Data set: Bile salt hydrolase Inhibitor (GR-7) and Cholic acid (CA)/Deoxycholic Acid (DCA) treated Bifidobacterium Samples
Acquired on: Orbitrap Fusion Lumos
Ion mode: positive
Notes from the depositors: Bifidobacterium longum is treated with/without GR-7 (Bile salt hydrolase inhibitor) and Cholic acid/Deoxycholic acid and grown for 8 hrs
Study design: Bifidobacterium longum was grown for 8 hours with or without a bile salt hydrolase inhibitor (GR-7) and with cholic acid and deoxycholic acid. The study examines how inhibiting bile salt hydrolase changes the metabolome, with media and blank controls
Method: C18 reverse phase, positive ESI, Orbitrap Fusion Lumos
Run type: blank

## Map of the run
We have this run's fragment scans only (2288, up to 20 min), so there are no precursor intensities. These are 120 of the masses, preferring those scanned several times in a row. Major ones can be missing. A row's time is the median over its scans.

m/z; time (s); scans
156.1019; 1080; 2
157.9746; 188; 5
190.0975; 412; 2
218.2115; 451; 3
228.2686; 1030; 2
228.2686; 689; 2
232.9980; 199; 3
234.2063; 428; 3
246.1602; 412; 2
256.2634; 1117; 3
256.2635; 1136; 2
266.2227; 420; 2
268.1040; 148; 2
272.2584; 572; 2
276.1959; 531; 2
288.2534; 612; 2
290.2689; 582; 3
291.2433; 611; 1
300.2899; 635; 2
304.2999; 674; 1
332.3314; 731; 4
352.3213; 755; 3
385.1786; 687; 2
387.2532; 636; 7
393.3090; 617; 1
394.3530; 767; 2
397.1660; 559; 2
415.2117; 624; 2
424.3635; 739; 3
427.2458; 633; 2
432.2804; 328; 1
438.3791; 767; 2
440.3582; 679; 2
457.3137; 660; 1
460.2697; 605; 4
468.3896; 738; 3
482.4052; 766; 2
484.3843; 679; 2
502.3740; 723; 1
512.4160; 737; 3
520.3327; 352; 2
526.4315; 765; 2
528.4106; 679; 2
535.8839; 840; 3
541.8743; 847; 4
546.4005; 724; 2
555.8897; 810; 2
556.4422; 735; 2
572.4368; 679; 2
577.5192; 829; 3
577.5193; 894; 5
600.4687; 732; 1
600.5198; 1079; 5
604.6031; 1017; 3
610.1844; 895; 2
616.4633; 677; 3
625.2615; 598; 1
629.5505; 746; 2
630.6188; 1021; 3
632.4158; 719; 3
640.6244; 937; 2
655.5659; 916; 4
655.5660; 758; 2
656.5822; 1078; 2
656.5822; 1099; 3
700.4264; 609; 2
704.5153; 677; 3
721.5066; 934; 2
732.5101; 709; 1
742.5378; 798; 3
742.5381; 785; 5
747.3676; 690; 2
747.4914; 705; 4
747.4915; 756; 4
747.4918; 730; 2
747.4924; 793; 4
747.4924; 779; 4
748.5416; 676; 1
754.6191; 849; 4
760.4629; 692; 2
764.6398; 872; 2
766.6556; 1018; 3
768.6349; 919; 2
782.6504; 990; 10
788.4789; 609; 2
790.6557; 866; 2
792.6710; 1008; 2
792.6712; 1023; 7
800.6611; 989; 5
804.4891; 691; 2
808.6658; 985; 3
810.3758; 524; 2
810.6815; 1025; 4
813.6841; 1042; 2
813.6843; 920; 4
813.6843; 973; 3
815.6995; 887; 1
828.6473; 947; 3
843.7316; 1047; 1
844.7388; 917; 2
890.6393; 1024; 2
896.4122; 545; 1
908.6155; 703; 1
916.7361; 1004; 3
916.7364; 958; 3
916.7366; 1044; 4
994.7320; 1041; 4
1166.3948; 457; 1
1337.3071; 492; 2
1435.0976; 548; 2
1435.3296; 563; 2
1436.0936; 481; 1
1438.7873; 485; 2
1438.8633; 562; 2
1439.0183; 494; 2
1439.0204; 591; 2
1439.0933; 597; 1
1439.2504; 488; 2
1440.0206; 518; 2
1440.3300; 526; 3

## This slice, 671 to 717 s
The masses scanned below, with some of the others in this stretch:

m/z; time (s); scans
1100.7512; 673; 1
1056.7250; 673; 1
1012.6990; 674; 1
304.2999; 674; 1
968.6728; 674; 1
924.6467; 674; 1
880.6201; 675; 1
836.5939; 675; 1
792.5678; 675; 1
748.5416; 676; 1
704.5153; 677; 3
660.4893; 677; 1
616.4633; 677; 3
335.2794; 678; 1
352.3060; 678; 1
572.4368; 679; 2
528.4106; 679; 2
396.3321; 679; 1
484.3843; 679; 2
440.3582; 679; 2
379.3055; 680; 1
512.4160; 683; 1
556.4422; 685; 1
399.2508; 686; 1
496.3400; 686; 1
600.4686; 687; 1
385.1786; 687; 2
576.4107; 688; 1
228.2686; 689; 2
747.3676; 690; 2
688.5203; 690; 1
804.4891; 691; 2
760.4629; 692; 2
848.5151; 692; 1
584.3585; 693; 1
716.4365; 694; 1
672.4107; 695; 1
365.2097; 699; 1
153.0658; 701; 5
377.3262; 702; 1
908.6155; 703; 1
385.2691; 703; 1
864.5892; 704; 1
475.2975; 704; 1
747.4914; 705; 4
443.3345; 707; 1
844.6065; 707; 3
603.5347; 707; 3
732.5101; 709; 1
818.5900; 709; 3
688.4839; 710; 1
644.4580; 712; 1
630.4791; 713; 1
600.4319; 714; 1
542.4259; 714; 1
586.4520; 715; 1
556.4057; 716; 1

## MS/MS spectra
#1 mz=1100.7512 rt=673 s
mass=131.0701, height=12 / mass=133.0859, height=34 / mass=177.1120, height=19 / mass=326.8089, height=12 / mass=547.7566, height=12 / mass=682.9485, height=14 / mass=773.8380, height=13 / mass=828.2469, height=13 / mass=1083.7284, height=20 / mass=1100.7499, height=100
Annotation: By mass alone: 133.0859 C6H13O3+, 131.0701 C6H11O3+. Often a marker: 133.0859 (polyethylene glycol unit); isomers are possible.

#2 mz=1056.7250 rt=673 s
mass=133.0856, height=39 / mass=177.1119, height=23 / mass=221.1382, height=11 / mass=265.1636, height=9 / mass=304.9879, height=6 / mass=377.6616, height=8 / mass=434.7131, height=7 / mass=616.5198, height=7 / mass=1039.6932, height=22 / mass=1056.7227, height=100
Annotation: By mass alone: 133.0856 C6H13O3+. Often a marker: 133.0856 (polyethylene glycol unit); isomers are possible.

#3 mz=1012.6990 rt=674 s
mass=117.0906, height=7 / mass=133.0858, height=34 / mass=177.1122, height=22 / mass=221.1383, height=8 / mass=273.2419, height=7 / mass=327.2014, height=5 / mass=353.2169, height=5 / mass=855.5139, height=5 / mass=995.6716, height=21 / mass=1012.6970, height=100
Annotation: Neutral losses: NH3 to 995.6716. By mass alone: 133.0858 C6H13O3+, 117.0906 C6H13O2+. Often a marker: 133.0858 (polyethylene glycol unit); isomers are possible.

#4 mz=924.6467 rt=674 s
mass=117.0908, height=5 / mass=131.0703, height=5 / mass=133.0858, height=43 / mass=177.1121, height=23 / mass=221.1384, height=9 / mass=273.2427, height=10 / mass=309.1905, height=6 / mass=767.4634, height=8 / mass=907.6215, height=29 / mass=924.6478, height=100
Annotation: By mass alone: 133.0858 C6H13O3+, 131.0703 C6H11O3+, 117.0908 C6H13O2+. Often a marker: 133.0858 (polyethylene glycol unit); isomers are possible.

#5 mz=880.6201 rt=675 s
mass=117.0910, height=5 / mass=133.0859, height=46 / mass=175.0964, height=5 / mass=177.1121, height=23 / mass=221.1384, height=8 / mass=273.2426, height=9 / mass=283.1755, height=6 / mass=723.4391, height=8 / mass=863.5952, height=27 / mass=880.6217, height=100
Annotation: Tentatively CCCCCCCCCCOCCOCCOCCOCCOCCOCCOCCOCCOCCOCCOCCOCCOCCOCCOCCOCCO or a related isomer (C42H86O17, [M+NH4]+). Class: Organooxygen compounds.
Assigned peaks: 117.0910 = C6H13O2+; 133.0859 = C6H13O3+; 175.0964 = C8H15O4+; 177.1121 = C8H17O4+; 221.1384 = C10H21O5+; 273.2426 = C16H33O3+; 283.1755 = C12H27O7+; 863.5952 = C42H87O17+ (NH3 lost); 880.6217 = precursor
Chance of each structure for C42H86O17 [M+NH4]+: CCCCCCCCCCOCCOCCOCCOCCOCCOCCOCCOCCOCCOCCOCCOCCOCCOCCOCCOCCO, p=0.35; something else, p=0.65

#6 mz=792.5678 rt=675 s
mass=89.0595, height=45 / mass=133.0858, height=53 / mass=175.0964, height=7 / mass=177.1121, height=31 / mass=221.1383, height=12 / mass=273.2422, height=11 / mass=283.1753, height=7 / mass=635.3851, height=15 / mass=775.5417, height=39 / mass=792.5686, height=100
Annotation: C38H82NO15+; most likely C38H78O15 as [M+NH4]+. No structure assigned.
Assigned peaks: 89.0595 = C4H9O2+; 133.0858 = C6H13O3+; 175.0964 = C8H15O4+; 177.1121 = C8H17O4+; 221.1383 = C10H21O5+; 273.2422 = C16H33O3+; 283.1753 = C12H27O7+; 635.3851 = C28H59O15+ (C10H23N lost); 775.5417 = C38H79O15+ (NH3 lost); 792.5686 = precursor
Chance of each structure for C38H78O15 [M+NH4]+: CCCCCCCCCCOCCOCCOCCOCCOCCOCCOCCOCCOCCOCCOCCOCCOCCOCCO, p=0.32; something else, p=0.68

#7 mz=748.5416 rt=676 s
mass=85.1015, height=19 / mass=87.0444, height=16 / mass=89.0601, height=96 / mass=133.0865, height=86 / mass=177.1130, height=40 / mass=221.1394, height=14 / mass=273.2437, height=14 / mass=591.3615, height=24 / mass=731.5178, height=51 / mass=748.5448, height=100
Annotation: Tentatively CCCCCCCCCCOCCOCCOCCOCCOCCOCCOCCOCCOCCOCCOCCOCCOCCO or a related isomer (C36H74O14, [M+NH4]+). Class: Organooxygen compounds.
Assigned peaks: 85.1015 = C6H13+; 87.0444 = C4H7O2+; 89.0601 = C4H9O2+; 133.0865 = C6H13O3+; 748.5448 = precursor
Chance of each structure for C36H74O14 [M+NH4]+: CCCCCCCCCCOCCOCCOCCOCCOCCOCCOCCOCCOCCOCCOCCOCCOCCO, p=0.38; something else, p=0.62

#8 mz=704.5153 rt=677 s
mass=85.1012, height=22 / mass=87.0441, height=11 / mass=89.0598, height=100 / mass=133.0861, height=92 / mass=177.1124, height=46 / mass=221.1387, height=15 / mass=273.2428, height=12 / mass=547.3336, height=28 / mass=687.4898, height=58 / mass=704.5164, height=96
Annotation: Tentatively CCCCCCCCCCOCCOCCOCCOCCOCCOCCOCCOCCOCCOCCOCCOCCO or a related isomer (C34H70O13, [M+NH4]+). Class: Organooxygen compounds.
Assigned peaks: 85.1012 = C6H13+; 87.0441 = C4H7O2+; 89.0598 = C4H9O2+; 133.0861 = C6H13O3+; 177.1124 = C8H17O4+; 221.1387 = C10H21O5+; 273.2428 = C16H33O3+; 687.4898 = C34H71O13+ (NH3 lost); 704.5164 = precursor

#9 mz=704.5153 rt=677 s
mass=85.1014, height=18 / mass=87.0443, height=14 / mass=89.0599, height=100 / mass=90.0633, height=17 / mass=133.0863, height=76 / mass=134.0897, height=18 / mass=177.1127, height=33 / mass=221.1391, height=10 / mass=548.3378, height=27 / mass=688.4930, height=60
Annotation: C34H74NO13+; most likely C34H70O13 as [M+NH4]+. No structure assigned. Class: Organooxygen compounds.
Assigned peaks: 85.1014 = C6H13+; 87.0443 = C4H7O2+; 89.0599 = C4H9O2+; 133.0863 = C6H13O3+; 177.1127 = C8H17O4+
Chance of each structure for C34H70O13 [M+NH4]+: CCCCCCCCCCOCCOCCOCCOCCOCCOCCOCCOCCOCCOCCOCCOCCO, p=0.53; something else, p=0.47

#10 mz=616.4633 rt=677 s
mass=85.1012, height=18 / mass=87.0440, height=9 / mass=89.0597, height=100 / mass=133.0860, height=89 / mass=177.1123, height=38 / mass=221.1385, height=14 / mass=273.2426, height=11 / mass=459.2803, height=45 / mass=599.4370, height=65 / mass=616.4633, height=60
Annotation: Tentatively CCCCCCCCCCOCCOCCOCCOCCOCCOCCOCCOCCOCCOCCO or a related isomer (C30H62O11, [M+NH4]+). Class: Organooxygen compounds.
Assigned peaks: 85.1012 = C6H13+; 87.0440 = C4H7O2+; 89.0597 = C4H9O2+; 133.0860 = C6H13O3+; 177.1123 = C8H17O4+; 221.1385 = C10H21O5+; 273.2426 = C16H33O3+; 459.2803 = C20H43O11+ (C10H23N lost); 599.4370 = C30H63O11+ (NH3 lost); 616.4633 = precursor

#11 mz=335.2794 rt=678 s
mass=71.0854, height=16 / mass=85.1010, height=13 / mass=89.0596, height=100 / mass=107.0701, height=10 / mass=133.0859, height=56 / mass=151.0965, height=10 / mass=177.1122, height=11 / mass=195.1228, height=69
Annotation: Tentatively 2-[2-[2-(2-decoxyethoxy)ethoxy]ethoxy]ethanol, CCCCCCCCCCOCCOCCOCCOCCO or a related isomer (C18H38O5, [M+H]+). Class: Organooxygen compounds.
Assigned peaks: 71.0854 = C5H11+; 85.1010 = C6H13+; 107.0701 = C4H11O3+; 151.0965 = C6H15O4+ (C12H24O lost); 195.1228 = C8H19O5+ (C10H20 lost)

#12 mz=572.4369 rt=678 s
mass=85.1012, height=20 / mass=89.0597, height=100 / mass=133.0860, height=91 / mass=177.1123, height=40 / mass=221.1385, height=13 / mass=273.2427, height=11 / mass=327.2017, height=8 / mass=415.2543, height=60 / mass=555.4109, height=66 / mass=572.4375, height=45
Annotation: Tentatively CCCCCCCCCCOCCOCCOCCOCCOCCOCCOCCOCCOCCO or a related isomer (C28H58O10, [M+NH4]+).
Assigned peaks: 85.1012 = C6H13+; 89.0597 = C4H9O2+; 133.0860 = C6H13O3+; 177.1123 = C8H17O4+; 221.1385 = C10H21O5+; 273.2427 = C16H33O3+; 327.2017 = C14H31O8+; 415.2543 = C18H39O10+ (C10H23N lost); 555.4109 = C28H59O10+ (NH3 lost); 572.4375 = precursor
Chance of each structure for C28H58O10 [M+NH4]+: CCCCCCCCCCOCCOCCOCCOCCOCCOCCOCCOCCOCCO, p=0.38; something else, p=0.62

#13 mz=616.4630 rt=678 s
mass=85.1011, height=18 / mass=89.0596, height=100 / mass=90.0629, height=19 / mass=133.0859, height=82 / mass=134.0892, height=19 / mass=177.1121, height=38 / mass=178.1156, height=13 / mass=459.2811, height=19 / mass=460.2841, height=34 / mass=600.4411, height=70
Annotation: C30H66NO11+; most likely C30H62O11 as [M+NH4]+. No structure assigned. Class: Organooxygen compounds.
Assigned peaks: 85.1011 = C6H13+; 89.0596 = C4H9O2+; 133.0859 = C6H13O3+; 177.1121 = C8H17O4+
Chance of each structure for C30H62O11 [M+NH4]+: CCCCCCCCCCOCCOCCOCCOCCOCCOCCOCCOCCOCCOCCO, p=0.46; something else, p=0.54

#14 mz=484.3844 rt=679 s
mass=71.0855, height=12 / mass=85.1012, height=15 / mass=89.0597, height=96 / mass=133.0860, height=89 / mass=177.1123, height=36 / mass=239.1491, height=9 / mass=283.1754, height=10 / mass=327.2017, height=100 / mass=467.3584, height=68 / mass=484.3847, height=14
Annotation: Tentatively CCCCCCCCCCOCCOCCOCCOCCOCCOCCOCCO or a related isomer (C24H50O8, [M+NH4]+). Class: Organooxygen compounds.
Assigned peaks: 71.0855 = C5H11+; 85.1012 = C6H13+; 89.0597 = C4H9O2+; 133.0860 = C6H13O3+; 177.1123 = C8H17O4+; 239.1491 = C10H23O6+; 283.1754 = C12H27O7+; 327.2017 = C14H31O8+ (C10H23N lost); 467.3584 = C24H51O8+ (NH3 lost); 484.3847 = precursor

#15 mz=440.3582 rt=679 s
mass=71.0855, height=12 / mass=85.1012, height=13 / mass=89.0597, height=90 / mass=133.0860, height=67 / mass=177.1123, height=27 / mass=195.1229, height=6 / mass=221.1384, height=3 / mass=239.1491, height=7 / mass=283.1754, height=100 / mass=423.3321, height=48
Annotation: Tentatively CCCCCCCCCCOCCOCCOCCOCCOCCOCCO or a related isomer (C22H46O7, [M+NH4]+). Class: Organooxygen compounds.
Assigned peaks: 71.0855 = C5H11+; 85.1012 = C6H13+; 89.0597 = C4H9O2+; 133.0860 = C6H13O3+; 177.1123 = C8H17O4+; 195.1229 = C8H19O5+; 239.1491 = C10H23O6+; 283.1754 = C12H27O7+ (C10H23N lost); 423.3321 = C22H47O7+ (NH3 lost)
Chance of each structure for C22H46O7 [M+NH4]+: CCCCCCCCCCOCCOCCOCCOCCOCCOCCO, p=0.42; CCCCCCCCC(C)OCCOCCOCCOCCOCCOCCO (in silico), p=0.05; CCCCCC(CCC)COCCOCCOCCOCCOCCOCCO, p=0.05; something else, p=0.48

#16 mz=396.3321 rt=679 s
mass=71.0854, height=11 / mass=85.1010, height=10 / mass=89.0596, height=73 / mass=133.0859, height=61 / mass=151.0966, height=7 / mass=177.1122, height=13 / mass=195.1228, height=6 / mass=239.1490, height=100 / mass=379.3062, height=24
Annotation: Tentatively 2-[2-[2-[2-(2-decoxyethoxy)ethoxy]ethoxy]ethoxy]ethanol, CCCCCCCCCCOCCOCCOCCOCCOCCO or a related isomer (C20H42O6, [M+NH4]+). Class: Organooxygen compounds.
Assigned peaks: 71.0854 = C5H11+; 85.1010 = C6H13+; 89.0596 = C4H9O2+; 133.0859 = C6H13O3+; 151.0966 = C6H15O4+; 177.1122 = C8H17O4+; 195.1228 = C8H19O5+; 239.1490 = C10H23O6+ (C10H23N lost)

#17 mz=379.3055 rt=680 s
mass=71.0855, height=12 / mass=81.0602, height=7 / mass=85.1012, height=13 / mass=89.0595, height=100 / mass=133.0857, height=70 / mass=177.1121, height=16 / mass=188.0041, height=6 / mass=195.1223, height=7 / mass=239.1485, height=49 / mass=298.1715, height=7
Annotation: Comes out with scan 16, and the two masses fit one molecule, C20H42O6, as [M+NH4]+ there and [M+H]+ here. The ion is then C20H43O6+.
Assigned peaks: 71.0855 = C5H11+; 85.1012 = C6H13+; 89.0595 = C4H9O2+; 133.0857 = C6H13O3+; 177.1121 = C8H17O4+; 195.1223 = C8H19O5+ (C12H24O lost); 239.1485 = C10H23O6+ (C10H20 lost)

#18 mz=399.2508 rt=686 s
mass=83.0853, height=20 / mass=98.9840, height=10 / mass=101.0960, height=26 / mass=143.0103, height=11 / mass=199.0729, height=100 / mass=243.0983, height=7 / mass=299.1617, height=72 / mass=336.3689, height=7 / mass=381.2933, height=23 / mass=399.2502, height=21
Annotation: C18H39O7P, seen as [M+H]+. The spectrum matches Tri(butoxyethyl)phosphate, CCCCOCCOP(=O)(OCCOCCCC)OCCOCCCC (MSI level 2). Belongs to Organic phosphoric acids and derivatives.
Assigned peaks: 83.0853 = C6H11+; 98.9840 = H4O4P+; 101.0960 = C6H13O+ (*CCOCCCC); 143.0103 = C2H8O5P+; 199.0729 = C6H16O5P+; 243.0983 = C8H20O6P+ (C10H20O lost); 299.1617 = C12H28O6P+ (*OP(=O)(OCCOCCCC)OCCOCCCC); 399.2502 = precursor

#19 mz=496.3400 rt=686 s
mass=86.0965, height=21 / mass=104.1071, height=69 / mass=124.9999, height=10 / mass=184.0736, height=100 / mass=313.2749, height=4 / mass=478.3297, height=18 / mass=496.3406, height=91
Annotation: [M+H]+ of LPC 16:0, C24H50NO7P (rule-based lipid annotation).
Assigned peaks: 86.0965 = C5H12N+; 104.1071 = C5H14NO+; 124.9999 = C2H6O4P+; 184.0736 = C5H15NO4P+; 478.3297 = C24H49NO6P+ (H2O lost); 496.3406 = precursor

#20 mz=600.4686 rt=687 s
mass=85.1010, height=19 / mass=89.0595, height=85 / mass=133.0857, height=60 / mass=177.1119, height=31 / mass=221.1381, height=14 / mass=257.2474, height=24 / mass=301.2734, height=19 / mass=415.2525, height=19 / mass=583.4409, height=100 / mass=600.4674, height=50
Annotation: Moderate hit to Polidocanol, CCCCCCCCCCCCOCCOCCOCCOCCOCCOCCOCCOCCOCCO; C30H62O10 as [M+NH4]+. The formula is firmer than the structure. The spectrum does not place double bonds or branches. Belongs to Organic oxygen compounds > Organooxygen compounds.
Assigned peaks: 85.1010 = C6H13+; 89.0595 = C4H9O2+; 133.0857 = C6H13O3+; 177.1119 = C8H17O4+; 257.2474 = C16H33O2+; 301.2734 = C18H37O3+; 583.4409 = C30H63O10+ (NH3 lost); 600.4674 = precursor

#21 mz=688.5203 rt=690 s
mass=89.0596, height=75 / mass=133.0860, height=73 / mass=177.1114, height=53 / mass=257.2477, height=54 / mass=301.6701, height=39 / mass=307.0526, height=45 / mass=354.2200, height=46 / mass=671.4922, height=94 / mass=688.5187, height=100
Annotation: Tentatively CCCCCCCCCCCCOCCOCCOCCOCCOCCOCCOCCOCCOCCOCCOCCO or a related isomer (C34H70O12, [M+NH4]+). Class: Organooxygen compounds.
Assigned peaks: 89.0596 = C4H9O2+; 133.0860 = C6H13O3+; 177.1114 = C8H17O4+; 257.2477 = C16H33O2+; 671.4922 = C34H71O12+ (NH3 lost); 688.5187 = precursor
Chance of each structure for C34H70O12 [M+NH4]+: CCCCCCCCCCCCOCCOCCOCCOCCOCCOCCOCCOCCOCCOCCOCCO, p=0.26; something else, p=0.74

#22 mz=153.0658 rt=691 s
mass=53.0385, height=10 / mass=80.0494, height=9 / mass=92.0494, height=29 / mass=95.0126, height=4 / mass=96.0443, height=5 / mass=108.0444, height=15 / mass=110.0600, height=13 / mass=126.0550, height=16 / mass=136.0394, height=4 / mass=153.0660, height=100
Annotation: N1-Methyl-2-pyridone-5-carboxamide, Cn1cc(C(N)=O)ccc1=O or a close isomer (C7H8N2O2, [M+H]+). Class: Pyridines and derivatives.
Assigned peaks: 53.0385 = C4H5+ (C3H4N2O2 lost); 80.0494 = C5H6N+ (C2H3NO2 lost); 92.0494 = C6H6N+ (CH3NO2 lost); 95.0126 = C5H3O2+ (C2H6N2 lost); 96.0443 = C5H6NO+ (C2H3NO lost); 108.0444 = C6H6NO+ (CH3NO lost); 110.0600 = C6H8NO+ (HNCO lost); 126.0550 = C6H8NO2+ (HCN lost); 136.0394 = C7H6NO2+ (NH3 lost); 153.0660 = precursor
Chance of each structure for C7H8N2O2 [M+H]+: N1-Methyl-2-pyridone-5-carboxamide, Cn1cc(C(N)=O)ccc1=O, p=0.47; something else, p=0.53

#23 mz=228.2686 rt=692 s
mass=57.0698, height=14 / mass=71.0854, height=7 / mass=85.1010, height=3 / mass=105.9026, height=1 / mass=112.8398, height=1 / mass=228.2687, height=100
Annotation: Ion formula C15H34N+; adduct and structure open. Class: Organonitrogen compounds.
Assigned peaks: 57.0698 = C4H9+ (C11H25N lost); 71.0854 = C5H11+ (C10H23N lost); 85.1010 = C6H13+ (C9H21N lost); 228.2687 = precursor

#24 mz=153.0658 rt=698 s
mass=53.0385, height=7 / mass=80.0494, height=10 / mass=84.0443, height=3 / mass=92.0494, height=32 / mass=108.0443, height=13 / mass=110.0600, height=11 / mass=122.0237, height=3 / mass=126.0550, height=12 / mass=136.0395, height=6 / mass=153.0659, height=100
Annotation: C7H8N2O2, [M+H]+: c1(=O)ccn(C)cc1C(=N)O or an isomer (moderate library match). Class: Organoheterocyclic compounds > Pyridines and derivatives.
Assigned peaks: 53.0385 = C4H5+ (C3H4N2O2 lost); 80.0494 = C5H6N+ (C2H3NO2 lost); 84.0443 = C4H6NO+ (C3H3NO lost); 92.0494 = C6H6N+ (CH3NO2 lost); 108.0443 = C6H6NO+ (CH3NO lost); 136.0395 = C7H6NO2+ (NH3 lost); 153.0659 = precursor

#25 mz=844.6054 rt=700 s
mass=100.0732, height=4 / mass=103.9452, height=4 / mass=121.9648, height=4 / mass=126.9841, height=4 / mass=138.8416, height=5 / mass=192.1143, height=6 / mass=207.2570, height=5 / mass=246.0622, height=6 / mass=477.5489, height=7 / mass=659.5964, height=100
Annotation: phosphatidylserine; PS 40:2; C46H86NO10P; [M+H]+.
Assigned peaks: 659.5964 = C43H79O4+ (C3H8NO6P lost)

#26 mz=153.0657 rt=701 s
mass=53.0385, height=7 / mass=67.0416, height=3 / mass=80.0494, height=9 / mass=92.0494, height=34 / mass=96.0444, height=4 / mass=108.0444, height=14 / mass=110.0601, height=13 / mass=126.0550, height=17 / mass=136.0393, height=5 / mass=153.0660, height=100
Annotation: [M+H]+ of C7H8N2O2; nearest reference Cn1ccc(=O)c(C(=N)O)c1, or a close isomer. Ambiguous: N1-Methyl-2-pyridone-5-carboxamide (Cn1cc(C(=N)O)ccc1=O) fits too. Compound class: Pyridines and derivatives.
Assigned peaks: 53.0385 = C4H5+ (C3H4N2O2 lost); 80.0494 = C5H6N+ (C2H3NO2 lost); 92.0494 = C6H6N+ (CH3NO2 lost); 108.0444 = C6H6NO+ (CH3NO lost); 136.0393 = C7H6NO2+ (NH3 lost); 153.0660 = precursor

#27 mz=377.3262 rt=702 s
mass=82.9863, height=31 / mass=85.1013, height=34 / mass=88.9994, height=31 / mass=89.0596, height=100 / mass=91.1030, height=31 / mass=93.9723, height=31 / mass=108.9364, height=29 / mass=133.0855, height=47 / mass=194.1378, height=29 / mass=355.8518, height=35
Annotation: Tentative composition C21H45O5+. Much of the strong signal is not assigned to this ion.

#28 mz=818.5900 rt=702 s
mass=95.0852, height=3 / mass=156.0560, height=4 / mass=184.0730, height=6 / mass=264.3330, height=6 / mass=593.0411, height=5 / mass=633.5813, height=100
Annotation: Level 3: PS 38:1 | C44H84NO10P | [M+H]+.
Assigned peaks: 633.5813 = C41H77O4+ (C3H8NO6P lost)

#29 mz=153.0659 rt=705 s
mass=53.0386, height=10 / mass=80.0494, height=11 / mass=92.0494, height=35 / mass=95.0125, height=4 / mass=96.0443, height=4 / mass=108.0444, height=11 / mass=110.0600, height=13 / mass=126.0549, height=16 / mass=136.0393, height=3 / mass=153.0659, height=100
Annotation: Level 3: C7H8N2O2 | [M+H]+ | Cn1ccc(=O)c(C(=N)O)c1 or isomer. (Organoheterocyclic compounds > Pyridines and derivatives).
Assigned peaks: 53.0386 = C4H5+ (C3H4N2O2 lost); 80.0494 = C5H6N+ (C2H3NO2 lost); 92.0494 = C6H6N+ (CH3NO2 lost); 95.0125 = C5H3O2+ (C2H6N2 lost); 108.0444 = C6H6NO+ (CH3NO lost); 136.0393 = C7H6NO2+ (NH3 lost); 153.0659 = precursor

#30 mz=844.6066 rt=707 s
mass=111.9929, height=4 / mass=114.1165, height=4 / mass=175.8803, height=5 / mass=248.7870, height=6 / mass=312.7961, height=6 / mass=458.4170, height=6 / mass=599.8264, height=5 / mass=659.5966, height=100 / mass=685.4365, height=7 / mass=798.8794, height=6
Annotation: [M+H]+ of PS 40:2, C46H86NO10P (rule-based lipid annotation).
Assigned peaks: 659.5966 = C43H79O4+ (C3H8NO6P lost)

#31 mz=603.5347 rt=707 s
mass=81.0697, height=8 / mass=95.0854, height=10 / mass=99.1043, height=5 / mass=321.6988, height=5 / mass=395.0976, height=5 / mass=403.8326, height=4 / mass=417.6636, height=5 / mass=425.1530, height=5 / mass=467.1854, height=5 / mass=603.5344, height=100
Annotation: Tentative composition C39H71O4+.

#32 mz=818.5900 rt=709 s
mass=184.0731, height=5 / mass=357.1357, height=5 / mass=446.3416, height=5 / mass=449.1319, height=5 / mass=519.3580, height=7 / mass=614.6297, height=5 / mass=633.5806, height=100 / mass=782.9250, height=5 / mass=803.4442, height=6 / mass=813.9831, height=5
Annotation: PS 38:1, C44H84NO10P, [M+H]+; phosphatidylserine by its class-specific fragments.
Assigned peaks: 446.3416 = C31H44NO+; 633.5806 = C41H77O4+ (C3H8NO6P lost)

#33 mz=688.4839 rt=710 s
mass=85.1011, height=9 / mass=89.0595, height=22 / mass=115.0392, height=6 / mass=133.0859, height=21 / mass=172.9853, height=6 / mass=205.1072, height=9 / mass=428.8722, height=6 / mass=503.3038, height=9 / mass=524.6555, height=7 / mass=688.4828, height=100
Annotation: C33H70NO13+; most likely C33H66O13 as [M+NH4]+. No structure assigned. This scan alone may not settle the call.
Assigned peaks: 85.1011 = C6H13+; 89.0595 = C4H9O2+; 115.0392 = C5H7O3+; 133.0859 = C6H13O3+; 205.1072 = C9H17O5+; 688.4828 = precursor
Chance of each structure for C33H66O13 [M+NH4]+: CCCCCCCCCCOCCOCCOCCOCCOCCOCCOCCOCCOCCOCCOCCC(=O)O, p=0.24; CCCCCCCCCCOCCOCCOCCOCCOCCOCCOCCOCCOCCOCCOCC(=O)OC, p=0.10; something else, p=0.66

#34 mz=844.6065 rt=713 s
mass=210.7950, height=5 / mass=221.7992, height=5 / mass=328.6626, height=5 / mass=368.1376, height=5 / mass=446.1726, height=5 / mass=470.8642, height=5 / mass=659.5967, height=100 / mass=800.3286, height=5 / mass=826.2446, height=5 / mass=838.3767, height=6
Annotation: Level 3: PS 40:2 | C46H86NO10P | [M+H]+.
Assigned peaks: 659.5967 = C43H79O4+ (C3H8NO6P lost)

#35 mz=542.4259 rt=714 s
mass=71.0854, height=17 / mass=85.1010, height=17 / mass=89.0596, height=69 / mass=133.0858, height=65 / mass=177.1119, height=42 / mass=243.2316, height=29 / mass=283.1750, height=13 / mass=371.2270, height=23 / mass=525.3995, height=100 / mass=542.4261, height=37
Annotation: C27H60NO9+; most likely C27H56O9 as [M+NH4]+. No structure assigned. Class: Organooxygen compounds.
Assigned peaks: 71.0854 = C5H11+; 85.1010 = C6H13+; 89.0596 = C4H9O2+; 133.0858 = C6H13O3+; 177.1119 = C8H17O4+; 243.2316 = C15H31O2+; 283.1750 = C12H27O7+; 371.2270 = C16H35O9+ (C11H25N lost); 525.3995 = C27H57O9+ (NH3 lost); 542.4261 = precursor
Chance of each structure for C27H56O9 [M+NH4]+: CCCCCCCCCCCOCCOCCOCCOCCOCCOCCOCCOCCO, p=0.50; something else, p=0.50

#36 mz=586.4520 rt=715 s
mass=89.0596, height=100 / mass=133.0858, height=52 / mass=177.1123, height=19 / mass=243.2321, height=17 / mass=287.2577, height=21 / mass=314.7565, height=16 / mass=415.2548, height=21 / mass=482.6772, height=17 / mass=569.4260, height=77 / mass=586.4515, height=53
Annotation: C29H64NO10+; most likely C29H60O10 as [M+NH4]+. No structure assigned. Class: Organooxygen compounds.
Assigned peaks: 89.0596 = C4H9O2+; 133.0858 = C6H13O3+; 177.1123 = C8H17O4+; 243.2321 = C15H31O2+; 287.2577 = C17H35O3+; 569.4260 = C29H61O10+ (NH3 lost); 586.4515 = precursor
Chance of each structure for C29H60O10 [M+NH4]+: CCCCCCCCCCCOCCOCCOCCOCCOCCOCCOCCOCCOCCO, p=0.52; something else, p=0.48

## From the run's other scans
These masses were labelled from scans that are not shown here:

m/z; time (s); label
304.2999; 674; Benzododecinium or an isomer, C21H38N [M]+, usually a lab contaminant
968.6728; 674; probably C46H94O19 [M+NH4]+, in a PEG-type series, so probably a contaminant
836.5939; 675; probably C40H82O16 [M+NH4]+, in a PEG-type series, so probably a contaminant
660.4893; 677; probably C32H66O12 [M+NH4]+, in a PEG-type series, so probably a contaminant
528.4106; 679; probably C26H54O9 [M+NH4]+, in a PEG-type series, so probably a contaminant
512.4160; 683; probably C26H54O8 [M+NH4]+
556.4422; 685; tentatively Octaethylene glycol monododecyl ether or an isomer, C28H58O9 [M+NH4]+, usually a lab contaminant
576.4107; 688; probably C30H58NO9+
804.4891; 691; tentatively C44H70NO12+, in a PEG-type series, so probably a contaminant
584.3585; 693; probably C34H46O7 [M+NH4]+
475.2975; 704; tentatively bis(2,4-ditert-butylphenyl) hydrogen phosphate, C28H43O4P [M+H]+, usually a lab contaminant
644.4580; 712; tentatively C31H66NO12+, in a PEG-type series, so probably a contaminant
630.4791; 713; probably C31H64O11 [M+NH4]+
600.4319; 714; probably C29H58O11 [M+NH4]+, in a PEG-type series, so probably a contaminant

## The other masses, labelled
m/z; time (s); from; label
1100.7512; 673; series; probably a PEG-type polymer or detergent, one of a series with steps of C2H4O
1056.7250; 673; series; probably a PEG-type polymer or detergent, one of a series with steps of C2H4O
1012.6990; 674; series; probably a PEG-type polymer or detergent, one of a series with steps of C2H4O
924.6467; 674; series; probably a PEG-type polymer or detergent, one of a series with steps of C2H4O
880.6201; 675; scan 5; tentatively CCCCCCCCCCOCCOCCOCCOCCOCCOCCOCCOCCOCCOCCOCCOCCOCCOCCOCCOCCO or an isomer, C42H86O17 [M+NH4]+, usually a lab contaminant
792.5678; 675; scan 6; probably C38H78O15 [M+NH4]+, in a PEG-type series, so probably a contaminant
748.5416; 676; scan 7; tentatively CCCCCCCCCCOCCOCCOCCOCCOCCOCCOCCOCCOCCOCCOCCOCCOCCO or an isomer, C36H74O14 [M+NH4]+, usually a lab contaminant
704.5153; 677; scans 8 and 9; tentatively CCCCCCCCCCOCCOCCOCCOCCOCCOCCOCCOCCOCCOCCOCCOCCO or an isomer, C34H70O13 [M+NH4]+, usually a lab contaminant
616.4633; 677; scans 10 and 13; tentatively CCCCCCCCCCOCCOCCOCCOCCOCCOCCOCCOCCOCCOCCO or an isomer, C30H62O11 [M+NH4]+, usually a lab contaminant
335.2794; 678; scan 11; tentatively 2-[2-[2-(2-decoxyethoxy)ethoxy]ethoxy]ethanol or an isomer, C18H38O5 [M+H]+, usually a lab contaminant
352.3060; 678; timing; probably [M+NH4]+ of the molecule that gives 335.2794 (C18H38O5), usually a lab contaminant
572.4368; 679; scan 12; tentatively CCCCCCCCCCOCCOCCOCCOCCOCCOCCOCCOCCOCCO or an isomer, C28H58O10 [M+NH4]+, usually a lab contaminant
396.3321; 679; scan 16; tentatively 2-[2-[2-[2-(2-decoxyethoxy)ethoxy]ethoxy]ethoxy]ethanol or an isomer, C20H42O6 [M+NH4]+, usually a lab contaminant
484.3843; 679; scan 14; tentatively CCCCCCCCCCOCCOCCOCCOCCOCCOCCOCCO or an isomer, C24H50O8 [M+NH4]+, usually a lab contaminant
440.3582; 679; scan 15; tentatively CCCCCCCCCCOCCOCCOCCOCCOCCOCCO or an isomer, C22H46O7 [M+NH4]+, usually a lab contaminant
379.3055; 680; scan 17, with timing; probably [M+H]+ of the molecule that gives 396.3321 (C20H42O6), usually a lab contaminant
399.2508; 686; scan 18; putatively Tri(butoxyethyl)phosphate, C18H39O7P [M+H]+, usually a lab contaminant
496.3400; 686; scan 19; LPC 16:0, C24H50NO7P [M+H]+
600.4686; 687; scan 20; tentatively Polidocanol or an isomer, C30H62O10 [M+NH4]+, usually a lab contaminant
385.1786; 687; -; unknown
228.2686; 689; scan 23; C15H34N+
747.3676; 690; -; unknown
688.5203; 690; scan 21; tentatively CCCCCCCCCCCCOCCOCCOCCOCCOCCOCCOCCOCCOCCOCCOCCO or an isomer, C34H70O12 [M+NH4]+, usually a lab contaminant
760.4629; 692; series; probably a PEG-type polymer or detergent, one of a series with steps of C2H4O
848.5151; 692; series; probably a PEG-type polymer or detergent, one of a series with steps of C2H4O
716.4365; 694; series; probably a PEG-type polymer or detergent, one of a series with steps of C2H4O
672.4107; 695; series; probably a PEG-type polymer or detergent, one of a series with steps of C2H4O
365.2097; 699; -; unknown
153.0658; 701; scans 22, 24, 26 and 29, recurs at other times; N1-Methyl-2-pyridone-5-carboxamide or an isomer, C7H8N2O2 [M+H]+ (perhaps background, or a peak's tail)
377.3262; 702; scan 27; tentatively C21H45O5+ (the spectrum may be mixed)
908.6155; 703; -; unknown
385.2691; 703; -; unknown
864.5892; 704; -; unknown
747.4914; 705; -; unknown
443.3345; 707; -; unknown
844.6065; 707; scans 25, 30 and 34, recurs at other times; PS 40:2, C46H86NO10P [M+H]+ (perhaps background, or a peak's tail)
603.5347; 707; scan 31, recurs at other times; tentatively C39H71O4+ (perhaps background, or a peak's tail)
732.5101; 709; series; probably a PEG-type polymer or detergent, one of a series with steps of C2H4O
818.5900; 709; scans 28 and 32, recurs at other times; PS 38:1, C44H84NO10P [M+H]+ (perhaps background, or a peak's tail)
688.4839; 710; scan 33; probably C33H66O13 [M+NH4]+, in a PEG-type series, so probably a contaminant
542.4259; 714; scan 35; probably C27H56O9 [M+NH4]+
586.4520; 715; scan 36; probably C29H60O10 [M+NH4]+
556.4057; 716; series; probably a PEG-type polymer or detergent, one of a series with steps of C2H4O

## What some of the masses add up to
- At 678 s, 2 masses probably come from one molecule, tentatively 2-[2-[2-(2-decoxyethoxy)ethoxy]ethoxy]ethanol or an isomer (C18H38O5), usually a lab contaminant: 335.2794 [M+H]+ and 352.3060 [M+NH4]+.
- At 679 s, 2 masses probably come from one molecule, tentatively 2-[2-[2-[2-(2-decoxyethoxy)ethoxy]ethoxy]ethoxy]ethanol or an isomer (C20H42O6), usually a lab contaminant: 396.3321 [M+NH4]+ and 379.3055 [M+H]+.